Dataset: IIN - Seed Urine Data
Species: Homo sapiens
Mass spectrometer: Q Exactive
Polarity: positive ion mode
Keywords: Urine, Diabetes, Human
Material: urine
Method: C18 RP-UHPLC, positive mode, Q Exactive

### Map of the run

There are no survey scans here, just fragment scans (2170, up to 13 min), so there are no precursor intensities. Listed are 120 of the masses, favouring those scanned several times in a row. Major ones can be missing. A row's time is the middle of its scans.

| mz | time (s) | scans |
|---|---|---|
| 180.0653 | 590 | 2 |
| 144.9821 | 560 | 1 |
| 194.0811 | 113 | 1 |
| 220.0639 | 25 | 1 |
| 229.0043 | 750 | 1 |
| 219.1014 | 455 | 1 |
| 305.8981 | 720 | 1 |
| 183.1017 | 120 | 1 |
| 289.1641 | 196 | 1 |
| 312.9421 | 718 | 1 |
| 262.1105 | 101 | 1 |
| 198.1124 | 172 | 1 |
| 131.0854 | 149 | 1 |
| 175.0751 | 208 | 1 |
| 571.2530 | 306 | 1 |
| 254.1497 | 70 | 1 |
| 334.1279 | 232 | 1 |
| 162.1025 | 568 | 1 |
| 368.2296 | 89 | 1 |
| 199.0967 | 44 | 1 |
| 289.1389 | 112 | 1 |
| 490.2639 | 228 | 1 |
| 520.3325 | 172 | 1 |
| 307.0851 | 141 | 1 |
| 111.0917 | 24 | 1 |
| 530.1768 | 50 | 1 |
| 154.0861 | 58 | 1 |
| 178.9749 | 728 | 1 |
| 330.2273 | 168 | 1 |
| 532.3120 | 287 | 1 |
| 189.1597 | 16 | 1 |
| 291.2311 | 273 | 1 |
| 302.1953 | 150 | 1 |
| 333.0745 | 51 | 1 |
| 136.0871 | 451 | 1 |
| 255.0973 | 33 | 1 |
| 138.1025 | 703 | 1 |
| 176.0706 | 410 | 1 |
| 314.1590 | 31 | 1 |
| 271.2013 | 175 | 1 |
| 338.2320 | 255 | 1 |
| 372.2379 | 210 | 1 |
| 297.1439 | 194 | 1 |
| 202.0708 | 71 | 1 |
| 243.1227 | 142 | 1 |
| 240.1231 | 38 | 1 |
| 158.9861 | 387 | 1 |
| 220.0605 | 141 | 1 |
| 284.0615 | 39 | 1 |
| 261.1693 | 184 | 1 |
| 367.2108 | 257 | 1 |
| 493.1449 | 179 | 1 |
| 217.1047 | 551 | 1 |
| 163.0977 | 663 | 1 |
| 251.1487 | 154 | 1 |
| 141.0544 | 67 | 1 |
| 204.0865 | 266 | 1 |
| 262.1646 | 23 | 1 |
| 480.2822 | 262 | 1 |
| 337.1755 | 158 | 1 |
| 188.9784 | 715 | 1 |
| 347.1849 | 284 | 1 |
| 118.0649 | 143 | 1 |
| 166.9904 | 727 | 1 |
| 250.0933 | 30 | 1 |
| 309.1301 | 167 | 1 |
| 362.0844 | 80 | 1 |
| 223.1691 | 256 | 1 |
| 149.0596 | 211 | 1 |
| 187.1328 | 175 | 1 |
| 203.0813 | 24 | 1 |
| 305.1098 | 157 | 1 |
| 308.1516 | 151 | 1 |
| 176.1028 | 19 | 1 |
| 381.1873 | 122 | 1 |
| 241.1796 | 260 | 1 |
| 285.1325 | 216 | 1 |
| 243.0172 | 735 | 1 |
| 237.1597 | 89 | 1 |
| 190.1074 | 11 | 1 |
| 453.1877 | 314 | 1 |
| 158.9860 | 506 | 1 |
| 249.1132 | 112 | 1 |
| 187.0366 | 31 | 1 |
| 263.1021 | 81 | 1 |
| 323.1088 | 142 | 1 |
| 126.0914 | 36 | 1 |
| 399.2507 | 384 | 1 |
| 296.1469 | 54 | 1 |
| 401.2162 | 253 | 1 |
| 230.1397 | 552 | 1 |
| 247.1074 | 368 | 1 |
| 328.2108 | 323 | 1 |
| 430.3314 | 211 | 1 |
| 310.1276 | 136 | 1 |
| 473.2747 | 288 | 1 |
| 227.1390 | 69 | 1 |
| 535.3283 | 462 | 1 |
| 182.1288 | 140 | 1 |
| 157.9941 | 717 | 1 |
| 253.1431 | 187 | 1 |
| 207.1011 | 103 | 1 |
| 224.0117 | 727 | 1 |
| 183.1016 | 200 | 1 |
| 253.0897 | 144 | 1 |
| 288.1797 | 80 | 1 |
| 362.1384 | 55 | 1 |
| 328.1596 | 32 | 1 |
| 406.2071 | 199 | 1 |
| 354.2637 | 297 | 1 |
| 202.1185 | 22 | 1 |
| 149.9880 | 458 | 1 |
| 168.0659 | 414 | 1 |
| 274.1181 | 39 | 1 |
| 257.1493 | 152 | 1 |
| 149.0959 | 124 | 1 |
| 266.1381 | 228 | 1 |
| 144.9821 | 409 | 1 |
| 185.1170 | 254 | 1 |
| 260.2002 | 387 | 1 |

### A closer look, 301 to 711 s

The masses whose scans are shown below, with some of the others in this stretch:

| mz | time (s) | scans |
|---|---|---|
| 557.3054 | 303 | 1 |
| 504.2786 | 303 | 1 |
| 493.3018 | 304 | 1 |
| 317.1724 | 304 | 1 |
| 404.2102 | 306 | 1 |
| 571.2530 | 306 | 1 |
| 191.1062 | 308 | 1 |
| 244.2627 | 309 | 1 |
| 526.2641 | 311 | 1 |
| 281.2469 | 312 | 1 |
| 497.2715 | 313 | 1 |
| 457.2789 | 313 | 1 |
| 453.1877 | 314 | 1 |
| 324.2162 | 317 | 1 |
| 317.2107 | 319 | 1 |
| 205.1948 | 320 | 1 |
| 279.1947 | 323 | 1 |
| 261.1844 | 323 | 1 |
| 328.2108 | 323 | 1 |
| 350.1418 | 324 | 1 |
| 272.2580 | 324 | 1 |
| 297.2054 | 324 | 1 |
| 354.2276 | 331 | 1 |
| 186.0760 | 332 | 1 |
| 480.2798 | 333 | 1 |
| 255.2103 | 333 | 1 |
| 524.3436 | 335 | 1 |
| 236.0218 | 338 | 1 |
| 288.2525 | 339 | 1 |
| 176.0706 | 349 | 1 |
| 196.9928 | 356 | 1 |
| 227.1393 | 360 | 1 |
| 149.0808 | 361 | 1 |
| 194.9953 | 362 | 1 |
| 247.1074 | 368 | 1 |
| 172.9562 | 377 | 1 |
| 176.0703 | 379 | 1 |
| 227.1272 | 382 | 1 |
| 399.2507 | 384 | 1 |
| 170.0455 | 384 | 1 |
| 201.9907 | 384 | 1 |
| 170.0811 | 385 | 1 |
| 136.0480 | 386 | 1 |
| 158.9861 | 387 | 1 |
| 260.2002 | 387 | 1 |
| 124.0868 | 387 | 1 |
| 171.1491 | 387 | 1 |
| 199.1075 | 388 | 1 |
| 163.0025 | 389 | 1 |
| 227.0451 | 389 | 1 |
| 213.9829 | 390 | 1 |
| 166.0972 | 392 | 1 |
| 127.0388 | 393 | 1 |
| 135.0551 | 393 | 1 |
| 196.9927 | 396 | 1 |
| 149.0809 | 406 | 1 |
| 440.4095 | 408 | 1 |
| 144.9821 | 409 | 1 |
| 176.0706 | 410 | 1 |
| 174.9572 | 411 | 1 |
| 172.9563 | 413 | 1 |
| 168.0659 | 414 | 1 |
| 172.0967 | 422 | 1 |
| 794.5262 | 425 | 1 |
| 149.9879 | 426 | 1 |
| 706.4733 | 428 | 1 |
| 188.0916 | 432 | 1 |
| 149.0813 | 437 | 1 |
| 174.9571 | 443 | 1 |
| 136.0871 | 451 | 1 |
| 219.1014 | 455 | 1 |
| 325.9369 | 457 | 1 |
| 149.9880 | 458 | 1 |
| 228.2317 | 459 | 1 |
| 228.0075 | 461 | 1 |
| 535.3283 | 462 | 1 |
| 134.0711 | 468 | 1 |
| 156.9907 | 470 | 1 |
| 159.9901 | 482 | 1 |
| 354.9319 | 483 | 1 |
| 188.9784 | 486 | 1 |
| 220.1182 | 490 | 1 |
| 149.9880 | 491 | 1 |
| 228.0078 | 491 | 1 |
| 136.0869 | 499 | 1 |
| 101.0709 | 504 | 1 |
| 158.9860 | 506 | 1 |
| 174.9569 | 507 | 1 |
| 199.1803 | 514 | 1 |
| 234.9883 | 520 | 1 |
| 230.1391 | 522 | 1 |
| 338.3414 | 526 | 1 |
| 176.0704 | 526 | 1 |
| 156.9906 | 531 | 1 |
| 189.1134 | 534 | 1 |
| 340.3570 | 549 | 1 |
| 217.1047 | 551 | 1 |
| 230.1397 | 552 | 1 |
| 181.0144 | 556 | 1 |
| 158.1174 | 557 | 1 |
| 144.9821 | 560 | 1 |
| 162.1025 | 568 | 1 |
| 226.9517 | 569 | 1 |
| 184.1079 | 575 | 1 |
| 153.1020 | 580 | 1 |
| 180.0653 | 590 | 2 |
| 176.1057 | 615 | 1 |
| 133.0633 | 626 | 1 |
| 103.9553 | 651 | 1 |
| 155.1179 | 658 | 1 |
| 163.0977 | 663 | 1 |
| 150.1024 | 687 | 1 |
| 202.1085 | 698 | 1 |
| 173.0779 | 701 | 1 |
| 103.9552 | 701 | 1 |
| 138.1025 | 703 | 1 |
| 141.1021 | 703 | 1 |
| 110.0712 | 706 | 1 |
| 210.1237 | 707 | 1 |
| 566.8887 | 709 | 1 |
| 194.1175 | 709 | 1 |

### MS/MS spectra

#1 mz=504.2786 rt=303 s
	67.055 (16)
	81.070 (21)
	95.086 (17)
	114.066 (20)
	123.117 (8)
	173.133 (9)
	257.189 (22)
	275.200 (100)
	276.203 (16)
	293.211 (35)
Ion C24H42NO10+, likely [M+NH4]+ of C24H38O10; structure open.
Peaks: 67.055 = C5H7+ | 81.070 = C6H9+ | 95.086 = C7H11+ | 123.117 = C9H15+ | 173.133 = C13H17+ | 257.189 = C18H25O+ | 275.200 = C18H27O2+ | 293.211 = C18H29O3+

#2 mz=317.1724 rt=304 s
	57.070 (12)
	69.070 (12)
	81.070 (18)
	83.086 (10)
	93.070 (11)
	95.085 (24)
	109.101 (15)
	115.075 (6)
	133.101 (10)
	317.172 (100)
Ion C17H26NaO4+, likely [M+Na]+ of C17H26O4; structure open.
Chance of each structure for C17H26O4 [M+Na]+: Embelin, CCCCCCCCCCCC1=C(O)C(=O)C=C(O)C1=O: 0.18 | other: 0.82
Peaks: 57.070 = C4H9+ | 69.070 = C5H9+ | 81.070 = C6H9+ | 83.086 = C6H11+ | 93.070 = C7H9+ | 95.085 = C7H11+ | 109.101 = C8H13+ | 115.075 = C6H11O2+ | 133.101 = C10H13+ | 317.172 = precursor

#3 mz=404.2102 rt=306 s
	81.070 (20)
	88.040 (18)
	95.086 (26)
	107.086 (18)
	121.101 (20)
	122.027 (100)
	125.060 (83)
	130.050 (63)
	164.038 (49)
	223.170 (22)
Ion C19H34NO6S+, likely [M+H]+ of C19H33NO6S; structure open. Class: Carboxylic acids and derivatives.
Peaks: 81.070 = C6H9+ | 88.040 = C3H6NO2+ | 95.086 = C7H11+ | 107.086 = C8H11+ | 121.101 = C9H13+ | 122.027 = C3H8NO2S+ | 125.060 = C7H9O2+ | 130.050 = C5H8NO3+ | 164.038 = C5H10NO3S+ | 223.170 = C14H23O2+

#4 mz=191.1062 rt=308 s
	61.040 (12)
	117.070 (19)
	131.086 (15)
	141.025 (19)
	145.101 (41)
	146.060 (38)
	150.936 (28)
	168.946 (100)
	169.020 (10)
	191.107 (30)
Best ion formula, uncertain: C12H15O2+. Much of the strong signal is not assigned to this ion.

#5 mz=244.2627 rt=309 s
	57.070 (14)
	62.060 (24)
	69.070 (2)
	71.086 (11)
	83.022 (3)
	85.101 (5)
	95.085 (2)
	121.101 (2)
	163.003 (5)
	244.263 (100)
Ion C15H34NO+, likely [M+H]+ of C15H33NO; structure open.
Chance of each structure for C15H33NO [M+H]+: 2-(tridecan-2-ylamino)ethanol, CCCCCCCCCCCC(C)NCCO: 0.15 | other: 0.85
Peaks: 57.070 = C4H9+ | 62.060 = C2H8NO+ | 69.070 = C5H9+ | 71.086 = C5H11+ | 85.101 = C6H13+ | 95.085 = C7H11+ | 244.263 = precursor

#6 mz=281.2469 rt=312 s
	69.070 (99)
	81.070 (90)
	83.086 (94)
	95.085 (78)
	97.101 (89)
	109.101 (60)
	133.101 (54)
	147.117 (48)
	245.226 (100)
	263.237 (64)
The ion is C18H33O2+. Class: Fatty Acyls.
Peaks: 69.070 = C5H9+ | 81.070 = C6H9+ | 83.086 = C6H11+ | 95.085 = C7H11+ | 97.101 = C7H13+ | 109.101 = C8H13+ | 133.101 = C10H13+ | 147.117 = C11H15+ | 245.226 = C18H29+ | 263.237 = C18H31O+

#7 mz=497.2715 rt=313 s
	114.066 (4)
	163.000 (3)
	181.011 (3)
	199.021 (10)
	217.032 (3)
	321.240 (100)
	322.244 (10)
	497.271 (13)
Ion C24H42NaO9+, likely [M+Na]+ of C24H42O9; structure open.
Peaks: 199.021 = C6H8NaO6+ | 321.240 = C18H34NaO3+ | 497.271 = precursor

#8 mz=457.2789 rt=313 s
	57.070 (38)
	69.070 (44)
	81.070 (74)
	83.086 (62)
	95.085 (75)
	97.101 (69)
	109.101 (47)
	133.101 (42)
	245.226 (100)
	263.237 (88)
The ion is C24H41O8+.
Peaks: 57.070 = C4H9+ | 69.070 = C5H9+ | 81.070 = C6H9+ | 83.086 = C6H11+ | 95.085 = C7H11+ | 97.101 = C7H13+ | 109.101 = C8H13+ | 133.101 = C10H13+ | 245.226 = C18H29+ | 263.237 = C18H31O+

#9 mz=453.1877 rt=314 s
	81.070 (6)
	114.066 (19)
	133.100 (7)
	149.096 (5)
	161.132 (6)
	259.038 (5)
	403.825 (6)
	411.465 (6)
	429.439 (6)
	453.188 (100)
The ion is C24H30NaO7+. This ion alone may not settle the call.

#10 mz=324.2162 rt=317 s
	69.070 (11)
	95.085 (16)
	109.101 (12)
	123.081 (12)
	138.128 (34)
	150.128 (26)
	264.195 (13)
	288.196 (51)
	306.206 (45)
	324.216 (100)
The ion is C18H30NO4+.
Peaks: 69.070 = C5H9+ | 95.085 = C7H11+ | 109.101 = C8H13+ | 123.081 = C8H11O+ | 138.128 = C9H16N+ | 150.128 = C10H16N+ | 264.195 = C16H26NO2+ | 288.196 = C18H26NO2+ | 306.206 = C18H28NO3+ | 324.216 = precursor

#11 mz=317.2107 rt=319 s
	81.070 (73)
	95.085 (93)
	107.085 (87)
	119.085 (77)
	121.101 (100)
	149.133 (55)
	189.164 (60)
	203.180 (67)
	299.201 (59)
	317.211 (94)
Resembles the [M+H-H2O]+ spectrum of terpestacin (CC1=CCC2(C)C(=O)C(O)=C(C(C)CO)C2CC=C(C)C(O)CCC(C)=CCC1, m/z 385.2737); the precursor differs by -C5H8. 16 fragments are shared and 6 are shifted. That gives C20H29O3+. The formula is firmer than the structure.
Peaks: 81.070 = C6H9+ | 95.085 = C7H11+ | 107.085 = C8H11+ | 119.085 = C9H11+ | 121.101 = C9H13+ | 149.133 = C11H17+ | 189.164 = C14H21+ | 299.201 = C20H27O2+ | 317.211 = precursor

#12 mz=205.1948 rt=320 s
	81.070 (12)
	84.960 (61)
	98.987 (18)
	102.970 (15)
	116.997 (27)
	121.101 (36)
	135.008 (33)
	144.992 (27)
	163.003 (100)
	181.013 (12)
The ion is C15H25+. Much of the strong signal is not assigned to this ion.

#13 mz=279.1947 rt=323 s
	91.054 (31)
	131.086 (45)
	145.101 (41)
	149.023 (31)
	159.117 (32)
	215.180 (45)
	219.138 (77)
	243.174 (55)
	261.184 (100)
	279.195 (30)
The ion is C17H27O3+.
Peaks: 91.054 = C7H7+ | 131.086 = C10H11+ | 145.101 = C11H13+ | 159.117 = C12H15+ | 215.180 = C16H23+ | 219.138 = C14H19O2+ | 243.174 = C17H23O+ | 261.184 = C17H25O2+ | 279.195 = precursor

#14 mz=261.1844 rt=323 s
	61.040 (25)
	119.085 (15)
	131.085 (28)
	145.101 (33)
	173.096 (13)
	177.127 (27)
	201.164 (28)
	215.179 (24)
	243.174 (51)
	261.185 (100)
The ion is best explained as C17H25O2+.
Peaks: 119.085 = C9H11+ | 131.085 = C10H11+ | 145.101 = C11H13+ | 173.096 = C12H13O+ | 177.127 = C12H17O+ | 201.164 = C15H21+ | 215.179 = C16H23+ | 243.174 = C17H23O+ | 261.185 = precursor

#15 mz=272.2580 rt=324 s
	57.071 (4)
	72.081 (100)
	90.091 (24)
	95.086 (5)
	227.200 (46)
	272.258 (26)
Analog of Lauryl diethanolamide (CCCCCCCCCCCC(=O)N(CCO)CCO); mass difference -15.9949, -O. (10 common, 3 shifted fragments) Ion C16H34NO2+, neutral C16H33NO2. Reads as one oxygen fewer (a deoxy form). Treat the relationship as a lead only.
Peaks: 57.071 = C4H9+ | 72.081 = C4H10N+ | 90.091 = C4H12NO+ | 95.086 = C7H11+ | 227.200 = C14H27O2+ | 272.258 = precursor

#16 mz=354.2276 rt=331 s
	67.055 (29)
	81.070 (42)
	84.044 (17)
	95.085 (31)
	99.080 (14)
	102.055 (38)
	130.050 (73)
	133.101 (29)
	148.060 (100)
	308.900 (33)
Level 3: related to FA 13:1 amide of glutamic acid, with +C (+12.0000 Da). 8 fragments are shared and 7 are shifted. Formula C19H31NO5, [M+H]+. The scaffold is a hypothesis.
Peaks: 67.055 = C5H7+ | 81.070 = C6H9+ | 84.044 = C4H6NO+ | 95.085 = C7H11+ | 99.080 = C6H11O+ | 102.055 = C4H8NO2+ | 130.050 = C5H8NO3+ | 133.101 = C10H13+ | 148.060 = C5H10NO4+

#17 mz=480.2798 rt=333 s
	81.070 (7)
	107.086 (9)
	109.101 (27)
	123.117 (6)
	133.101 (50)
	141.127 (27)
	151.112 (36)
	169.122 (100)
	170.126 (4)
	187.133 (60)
Ion C22H42NO10+, likely [M+NH4]+ of C22H38O10; structure open. Class: Fatty Acyls.
Peaks: 81.070 = C6H9+ | 107.086 = C8H11+ | 109.101 = C8H13+ | 123.117 = C9H15+ | 133.101 = C10H13+ | 141.127 = C9H17O+ | 151.112 = C10H15O+ | 169.122 = C10H17O2+ | 187.133 = C10H19O3+

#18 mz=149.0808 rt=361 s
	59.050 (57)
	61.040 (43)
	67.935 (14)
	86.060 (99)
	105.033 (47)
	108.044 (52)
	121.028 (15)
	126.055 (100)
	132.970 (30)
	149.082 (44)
Ion C6H13O4+, likely [M+H]+ of C6H12O4; structure open. Much of the strong signal is not assigned to this ion.

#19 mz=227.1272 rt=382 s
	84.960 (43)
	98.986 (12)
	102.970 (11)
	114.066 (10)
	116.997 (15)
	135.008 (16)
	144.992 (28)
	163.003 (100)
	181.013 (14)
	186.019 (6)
Best ion formula, uncertain: C12H19O4+. This spectrum alone may not be enough to confirm it. Much of the strong signal is not assigned to this ion.

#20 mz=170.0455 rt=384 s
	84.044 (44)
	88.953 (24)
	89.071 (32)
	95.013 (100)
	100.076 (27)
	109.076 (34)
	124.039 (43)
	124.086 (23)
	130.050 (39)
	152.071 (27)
Likely N-(2-furoyl)glycine, O=C(O)CNC(=O)c1ccco1 or a close isomer (C7H7NO4, [M+H]+).

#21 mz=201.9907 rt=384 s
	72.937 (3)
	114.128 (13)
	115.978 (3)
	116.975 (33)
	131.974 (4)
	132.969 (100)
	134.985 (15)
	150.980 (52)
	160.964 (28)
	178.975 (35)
Reads as inorganic or metal-containing ion.

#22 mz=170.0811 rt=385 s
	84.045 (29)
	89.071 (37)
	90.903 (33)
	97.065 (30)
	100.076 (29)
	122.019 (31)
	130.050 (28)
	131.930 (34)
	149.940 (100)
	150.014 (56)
The ion is C8H12NO3+. This scan alone may not settle the call. Much of the strong signal is not assigned to this ion.

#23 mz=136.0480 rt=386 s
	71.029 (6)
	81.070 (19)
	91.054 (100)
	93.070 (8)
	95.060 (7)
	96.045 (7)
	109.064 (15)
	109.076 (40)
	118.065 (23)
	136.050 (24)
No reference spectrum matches. No confident formula. Fragments with one fitting formula: 81.070 C6H9+.

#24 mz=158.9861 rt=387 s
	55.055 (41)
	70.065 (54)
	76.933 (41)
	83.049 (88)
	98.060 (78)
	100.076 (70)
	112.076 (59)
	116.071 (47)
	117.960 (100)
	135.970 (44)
Reads as inorganic or metal-containing ion. This scan alone may not settle the call.

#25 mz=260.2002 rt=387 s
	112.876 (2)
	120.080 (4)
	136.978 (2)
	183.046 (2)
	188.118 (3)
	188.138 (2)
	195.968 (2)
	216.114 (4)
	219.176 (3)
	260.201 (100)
Best ion formula, uncertain: C17H26NO+. This scan alone may not settle the call.

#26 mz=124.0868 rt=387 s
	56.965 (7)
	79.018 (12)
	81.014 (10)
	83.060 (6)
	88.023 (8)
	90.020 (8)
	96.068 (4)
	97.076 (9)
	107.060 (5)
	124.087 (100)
The ion is C6H10N3+.

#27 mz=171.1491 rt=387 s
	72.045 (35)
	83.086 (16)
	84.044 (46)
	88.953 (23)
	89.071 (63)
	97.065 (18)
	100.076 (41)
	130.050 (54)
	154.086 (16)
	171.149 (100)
Tentatively 3-Cyclohexyl-1,1-dimethylurea, CN(C)C(=O)NC1CCCCC1 or a related isomer (C9H18N2O, [M+H]+).
Chance of each structure for C9H18N2O [M+H]+: 3-Cyclohexyl-1,1-dimethylurea, CN(C)C(=O)NC1CCCCC1: 0.43 | other: 0.57
Peaks: 72.045 = C3H6NO+ | 83.086 = C6H11+ | 84.044 = C4H6NO+ | 89.071 = C3H9N2O+ | 97.065 = C6H9O+ | 100.076 = C5H10NO+ | 171.149 = precursor

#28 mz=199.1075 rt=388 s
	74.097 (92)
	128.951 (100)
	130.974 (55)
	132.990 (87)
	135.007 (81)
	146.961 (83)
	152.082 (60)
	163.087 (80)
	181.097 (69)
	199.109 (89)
Best ion formula, uncertain: C9H15N2O3+. This ion alone may not settle the call. Much of the strong signal is not assigned to this ion.

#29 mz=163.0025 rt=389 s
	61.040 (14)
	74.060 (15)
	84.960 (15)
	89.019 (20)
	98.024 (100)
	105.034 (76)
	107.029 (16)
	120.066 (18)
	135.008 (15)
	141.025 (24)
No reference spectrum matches. No confident formula. Mass differences fit CO to 135.008. Fragments with one fitting formula: 98.024 C4H4NO2+.

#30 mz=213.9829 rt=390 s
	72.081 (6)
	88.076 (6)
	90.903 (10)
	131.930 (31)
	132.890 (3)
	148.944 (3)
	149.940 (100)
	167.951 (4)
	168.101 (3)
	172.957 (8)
Reads as inorganic or metal-containing ion.

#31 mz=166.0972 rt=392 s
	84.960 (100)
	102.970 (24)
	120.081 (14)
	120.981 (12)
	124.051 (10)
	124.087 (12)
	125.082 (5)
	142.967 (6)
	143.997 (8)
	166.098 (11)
Best ion formula, uncertain: C8H12N3O+. This scan alone may not settle the call. Much of the strong signal is not assigned to this ion.

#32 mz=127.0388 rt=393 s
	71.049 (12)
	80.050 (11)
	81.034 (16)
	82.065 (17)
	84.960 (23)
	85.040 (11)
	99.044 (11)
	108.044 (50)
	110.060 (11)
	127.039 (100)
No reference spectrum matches. No confident formula. Mass differences fit CO to 99.044, CH2O2 to 81.034. Fragments with one fitting formula: 99.044 C5H7O2+, 85.040 C3H5N2O+, 81.034 C5H5O+, 71.049 C4H7O+.

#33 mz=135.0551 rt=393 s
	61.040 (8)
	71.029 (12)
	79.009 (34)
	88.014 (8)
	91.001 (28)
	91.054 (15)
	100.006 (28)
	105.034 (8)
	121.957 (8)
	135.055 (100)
Best ion formula, uncertain: C7H7N2O+.

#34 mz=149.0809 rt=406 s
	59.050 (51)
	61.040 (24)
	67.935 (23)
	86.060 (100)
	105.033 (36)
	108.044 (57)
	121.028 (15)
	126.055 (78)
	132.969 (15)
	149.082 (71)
Ion C6H13O4+, likely [M+H]+ of C6H12O4; structure open.

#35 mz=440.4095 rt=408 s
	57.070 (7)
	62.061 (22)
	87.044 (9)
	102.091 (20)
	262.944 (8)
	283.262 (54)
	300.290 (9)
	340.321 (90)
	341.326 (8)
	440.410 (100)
Ion C27H54NO3+, likely [M+H]+ of C27H53NO3; structure open.
Chance of each structure for C27H53NO3 [M+H]+: CCCCCCCCCCCCCCCC(=O)OCCN1C(C)(C)CC(O)CC1(C)C (in silico): 0.20 | other: 0.80
Peaks: 57.070 = C4H9+ | 62.061 = C2H8NO+ | 87.044 = C4H7O2+ | 102.091 = C5H12NO+ | 283.262 = C18H35O2+ | 300.290 = C18H38NO2+ | 340.321 = C21H42NO2+ | 440.410 = precursor

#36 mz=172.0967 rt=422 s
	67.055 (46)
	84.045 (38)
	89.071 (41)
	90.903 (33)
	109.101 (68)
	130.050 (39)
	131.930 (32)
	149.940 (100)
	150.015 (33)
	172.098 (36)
The ion is C8H14NO3+.

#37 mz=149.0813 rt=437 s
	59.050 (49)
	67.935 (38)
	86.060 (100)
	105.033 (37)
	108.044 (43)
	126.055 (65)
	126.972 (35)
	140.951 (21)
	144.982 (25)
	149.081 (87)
Ion C6H13O4+, likely [M+H]+ of C6H12O4; structure open. Much of the strong signal is not assigned to this ion.

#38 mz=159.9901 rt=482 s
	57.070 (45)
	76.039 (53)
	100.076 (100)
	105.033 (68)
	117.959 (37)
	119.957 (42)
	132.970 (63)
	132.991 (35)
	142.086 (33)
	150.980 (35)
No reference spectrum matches. No confident formula.

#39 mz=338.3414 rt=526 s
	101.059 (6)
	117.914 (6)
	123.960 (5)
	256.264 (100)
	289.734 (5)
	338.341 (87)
The ion is C22H44NO+.
Chance of each structure for C22H43NO [M+H]+: N-cyclohexylhexadecanamide, CCCCCCCCCCCCCCCC(=O)NC1CCCCC1: 0.28 | other: 0.72
Peaks: 256.264 = C16H34NO+ | 338.341 = precursor

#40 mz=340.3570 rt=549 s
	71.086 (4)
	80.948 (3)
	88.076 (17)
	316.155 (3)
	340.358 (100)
The ion is C22H46NO+.
Chance of each structure for C22H45NO [M+H]+: 4-octadecylmorpholine, CCCCCCCCCCCCCCCCCCN1CCOCC1: 0.16 | Docosanamide, CCCCCCCCCCCCCCCCCCCCCC(N)=O: 0.07 | 4-(16-methylheptadecyl)morpholine, CC(C)CCCCCCCCCCCCCCCN1CCOCC1: 0.07 | other: 0.70
Peaks: 71.086 = C5H11+ | 88.076 = C4H10NO+ | 340.358 = precursor

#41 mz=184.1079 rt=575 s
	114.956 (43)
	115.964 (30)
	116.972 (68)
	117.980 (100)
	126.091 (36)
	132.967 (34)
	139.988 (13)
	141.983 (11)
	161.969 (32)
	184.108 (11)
Best ion formula, uncertain: C8H14N3O2+. This ion alone may not settle the call. Much of the strong signal is not assigned to this ion.

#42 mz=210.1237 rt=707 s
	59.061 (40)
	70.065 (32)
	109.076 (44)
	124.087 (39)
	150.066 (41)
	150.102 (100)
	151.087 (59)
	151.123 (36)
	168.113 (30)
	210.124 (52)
Best ion formula, uncertain: C10H16N3O2+.
Peaks: 59.061 = C2H7N2+ | 70.065 = C4H8N+ | 109.076 = C6H9N2+ | 124.087 = C6H10N3+ | 150.066 = C7H8N3O+ | 150.102 = C8H12N3+ | 151.087 = C8H11N2O+ | 151.123 = C9H15N2+ | 168.113 = C8H14N3O+ | 210.124 = precursor

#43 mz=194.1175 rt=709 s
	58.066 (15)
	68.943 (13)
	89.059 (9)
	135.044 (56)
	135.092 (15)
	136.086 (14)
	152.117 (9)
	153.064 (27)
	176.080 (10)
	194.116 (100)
Ion C11H16NO2+, likely [M+H]+ of C11H15NO2; structure open.

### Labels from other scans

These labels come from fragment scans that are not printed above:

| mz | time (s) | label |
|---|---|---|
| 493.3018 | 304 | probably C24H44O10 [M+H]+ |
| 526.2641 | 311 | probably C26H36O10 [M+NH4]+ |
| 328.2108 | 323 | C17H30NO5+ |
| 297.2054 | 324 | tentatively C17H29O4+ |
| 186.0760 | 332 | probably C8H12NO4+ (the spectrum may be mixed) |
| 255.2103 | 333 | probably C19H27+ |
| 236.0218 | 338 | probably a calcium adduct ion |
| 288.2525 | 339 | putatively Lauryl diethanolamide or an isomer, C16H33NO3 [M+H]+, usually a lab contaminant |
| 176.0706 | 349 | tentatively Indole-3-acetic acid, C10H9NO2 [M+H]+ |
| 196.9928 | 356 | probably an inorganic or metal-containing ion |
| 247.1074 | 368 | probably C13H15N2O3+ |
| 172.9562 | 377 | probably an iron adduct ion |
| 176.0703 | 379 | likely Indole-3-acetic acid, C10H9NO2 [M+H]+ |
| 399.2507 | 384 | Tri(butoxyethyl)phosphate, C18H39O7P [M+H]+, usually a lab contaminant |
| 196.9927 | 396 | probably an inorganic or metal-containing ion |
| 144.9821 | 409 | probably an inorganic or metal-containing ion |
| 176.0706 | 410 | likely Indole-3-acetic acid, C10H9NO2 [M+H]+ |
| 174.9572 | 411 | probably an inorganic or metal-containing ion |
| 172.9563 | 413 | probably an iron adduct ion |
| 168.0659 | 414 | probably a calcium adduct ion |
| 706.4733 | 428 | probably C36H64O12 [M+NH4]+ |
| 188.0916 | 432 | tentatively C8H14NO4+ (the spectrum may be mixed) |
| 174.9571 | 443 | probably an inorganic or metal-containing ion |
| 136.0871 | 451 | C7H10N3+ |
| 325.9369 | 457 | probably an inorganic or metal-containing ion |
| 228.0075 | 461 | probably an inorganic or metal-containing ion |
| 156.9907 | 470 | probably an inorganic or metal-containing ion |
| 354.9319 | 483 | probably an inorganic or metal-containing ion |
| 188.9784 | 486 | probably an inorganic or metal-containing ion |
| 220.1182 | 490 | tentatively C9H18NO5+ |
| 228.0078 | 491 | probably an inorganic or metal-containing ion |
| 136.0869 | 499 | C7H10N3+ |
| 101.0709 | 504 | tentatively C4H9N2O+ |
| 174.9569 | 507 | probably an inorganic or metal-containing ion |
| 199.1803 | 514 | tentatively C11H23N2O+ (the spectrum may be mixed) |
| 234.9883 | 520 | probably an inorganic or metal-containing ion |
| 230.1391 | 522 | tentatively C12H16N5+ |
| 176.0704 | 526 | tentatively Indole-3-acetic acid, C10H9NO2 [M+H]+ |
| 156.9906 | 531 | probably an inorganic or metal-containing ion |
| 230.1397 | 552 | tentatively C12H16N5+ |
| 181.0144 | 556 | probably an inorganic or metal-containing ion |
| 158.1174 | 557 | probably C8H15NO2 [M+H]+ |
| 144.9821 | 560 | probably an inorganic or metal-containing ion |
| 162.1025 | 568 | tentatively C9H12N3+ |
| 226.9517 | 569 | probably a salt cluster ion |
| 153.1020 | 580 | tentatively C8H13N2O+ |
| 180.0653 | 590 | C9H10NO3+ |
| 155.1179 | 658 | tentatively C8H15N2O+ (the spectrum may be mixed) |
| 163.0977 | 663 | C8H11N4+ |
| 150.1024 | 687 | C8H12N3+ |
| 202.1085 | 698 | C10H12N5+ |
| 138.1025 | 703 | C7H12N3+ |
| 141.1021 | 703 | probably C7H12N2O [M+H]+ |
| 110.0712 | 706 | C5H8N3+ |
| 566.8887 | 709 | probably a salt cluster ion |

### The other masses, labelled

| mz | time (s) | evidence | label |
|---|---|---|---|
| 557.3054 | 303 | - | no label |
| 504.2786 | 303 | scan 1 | probably C24H38O10 [M+NH4]+ |
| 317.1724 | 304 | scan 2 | probably C17H26O4 [M+Na]+ |
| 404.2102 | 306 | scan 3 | probably C19H33NO6S [M+H]+ |
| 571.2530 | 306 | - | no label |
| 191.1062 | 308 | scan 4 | tentatively C12H15O2+ (the spectrum may be mixed) |
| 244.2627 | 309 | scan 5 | probably C15H33NO [M+H]+ |
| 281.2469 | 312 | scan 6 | C18H33O2+ |
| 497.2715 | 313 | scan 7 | probably C24H42O9 [M+Na]+ |
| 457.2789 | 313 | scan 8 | C24H41O8+ |
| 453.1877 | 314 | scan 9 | probably C24H30NaO7+ |
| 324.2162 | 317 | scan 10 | C18H30NO4+ |
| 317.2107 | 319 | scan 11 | C20H29O3+ |
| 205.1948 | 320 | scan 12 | probably C15H25+ (the spectrum may be mixed) |
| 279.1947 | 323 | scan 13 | C17H27O3+ |
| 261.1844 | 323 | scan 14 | C17H25O2+ |
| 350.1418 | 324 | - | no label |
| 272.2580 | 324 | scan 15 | C16H34NO2+ |
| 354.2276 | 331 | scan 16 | probably C19H31NO5 [M+H]+ |
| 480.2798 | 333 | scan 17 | probably C22H38O10 [M+NH4]+ |
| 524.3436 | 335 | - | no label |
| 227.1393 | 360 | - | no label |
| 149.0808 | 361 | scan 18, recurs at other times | probably C6H12O4 [M+H]+ (the spectrum may be mixed) (perhaps background, or a peak's tail) |
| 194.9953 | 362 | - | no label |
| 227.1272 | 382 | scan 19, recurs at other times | tentatively C12H19O4+ (the spectrum may be mixed) (perhaps background, or a peak's tail) |
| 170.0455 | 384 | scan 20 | likely N-(2-furoyl)glycine or an isomer, C7H7NO4 [M+H]+ |
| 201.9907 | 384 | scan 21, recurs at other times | probably an inorganic or metal-containing ion (perhaps background, or a peak's tail) |
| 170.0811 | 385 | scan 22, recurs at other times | probably C8H12NO3+ (the spectrum may be mixed) (perhaps background, or a peak's tail) |
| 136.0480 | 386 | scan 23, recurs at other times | no label (perhaps background, or a peak's tail) |
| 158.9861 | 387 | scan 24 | probably an inorganic or metal-containing ion |
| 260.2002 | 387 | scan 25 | tentatively C17H26NO+ |
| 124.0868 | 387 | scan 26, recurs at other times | probably C6H10N3+ (perhaps background, or a peak's tail) |
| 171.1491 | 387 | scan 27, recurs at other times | tentatively 3-Cyclohexyl-1,1-dimethylurea or an isomer, C9H18N2O [M+H]+ (perhaps background, or a peak's tail) |
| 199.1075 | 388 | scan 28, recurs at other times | tentatively C9H15N2O3+ (the spectrum may be mixed) (perhaps background, or a peak's tail) |
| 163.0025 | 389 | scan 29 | no label |
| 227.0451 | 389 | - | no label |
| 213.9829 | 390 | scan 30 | probably an inorganic or metal-containing ion |
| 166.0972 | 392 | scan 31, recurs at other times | tentatively C8H12N3O+ (the spectrum may be mixed) (perhaps background, or a peak's tail) |
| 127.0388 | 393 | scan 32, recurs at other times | no label (perhaps background, or a peak's tail) |
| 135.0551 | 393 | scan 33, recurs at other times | tentatively C7H7N2O+ (perhaps background, or a peak's tail) |
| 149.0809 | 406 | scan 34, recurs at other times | probably C6H12O4 [M+H]+ (perhaps background, or a peak's tail) |
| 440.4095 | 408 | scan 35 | probably C27H53NO3 [M+H]+ |
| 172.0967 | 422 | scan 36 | probably C8H14NO3+ |
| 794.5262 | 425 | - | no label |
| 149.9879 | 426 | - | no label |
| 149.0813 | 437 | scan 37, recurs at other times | probably C6H12O4 [M+H]+ (the spectrum may be mixed) (perhaps background, or a peak's tail) |
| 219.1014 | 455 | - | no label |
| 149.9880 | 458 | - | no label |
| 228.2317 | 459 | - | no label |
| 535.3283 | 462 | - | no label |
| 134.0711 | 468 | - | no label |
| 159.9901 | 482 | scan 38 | no label |
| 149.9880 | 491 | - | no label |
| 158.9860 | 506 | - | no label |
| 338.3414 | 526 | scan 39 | C22H44NO+ |
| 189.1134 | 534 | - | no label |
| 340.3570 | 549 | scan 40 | C22H46NO+ |
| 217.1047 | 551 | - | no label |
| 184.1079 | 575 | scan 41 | tentatively C8H14N3O2+ (the spectrum may be mixed) |
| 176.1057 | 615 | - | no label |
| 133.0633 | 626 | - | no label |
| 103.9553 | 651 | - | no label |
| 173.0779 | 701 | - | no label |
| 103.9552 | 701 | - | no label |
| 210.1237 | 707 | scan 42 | tentatively C10H16N3O2+ |
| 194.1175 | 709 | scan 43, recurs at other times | probably C11H15NO2 [M+H]+ (perhaps background, or a peak's tail) |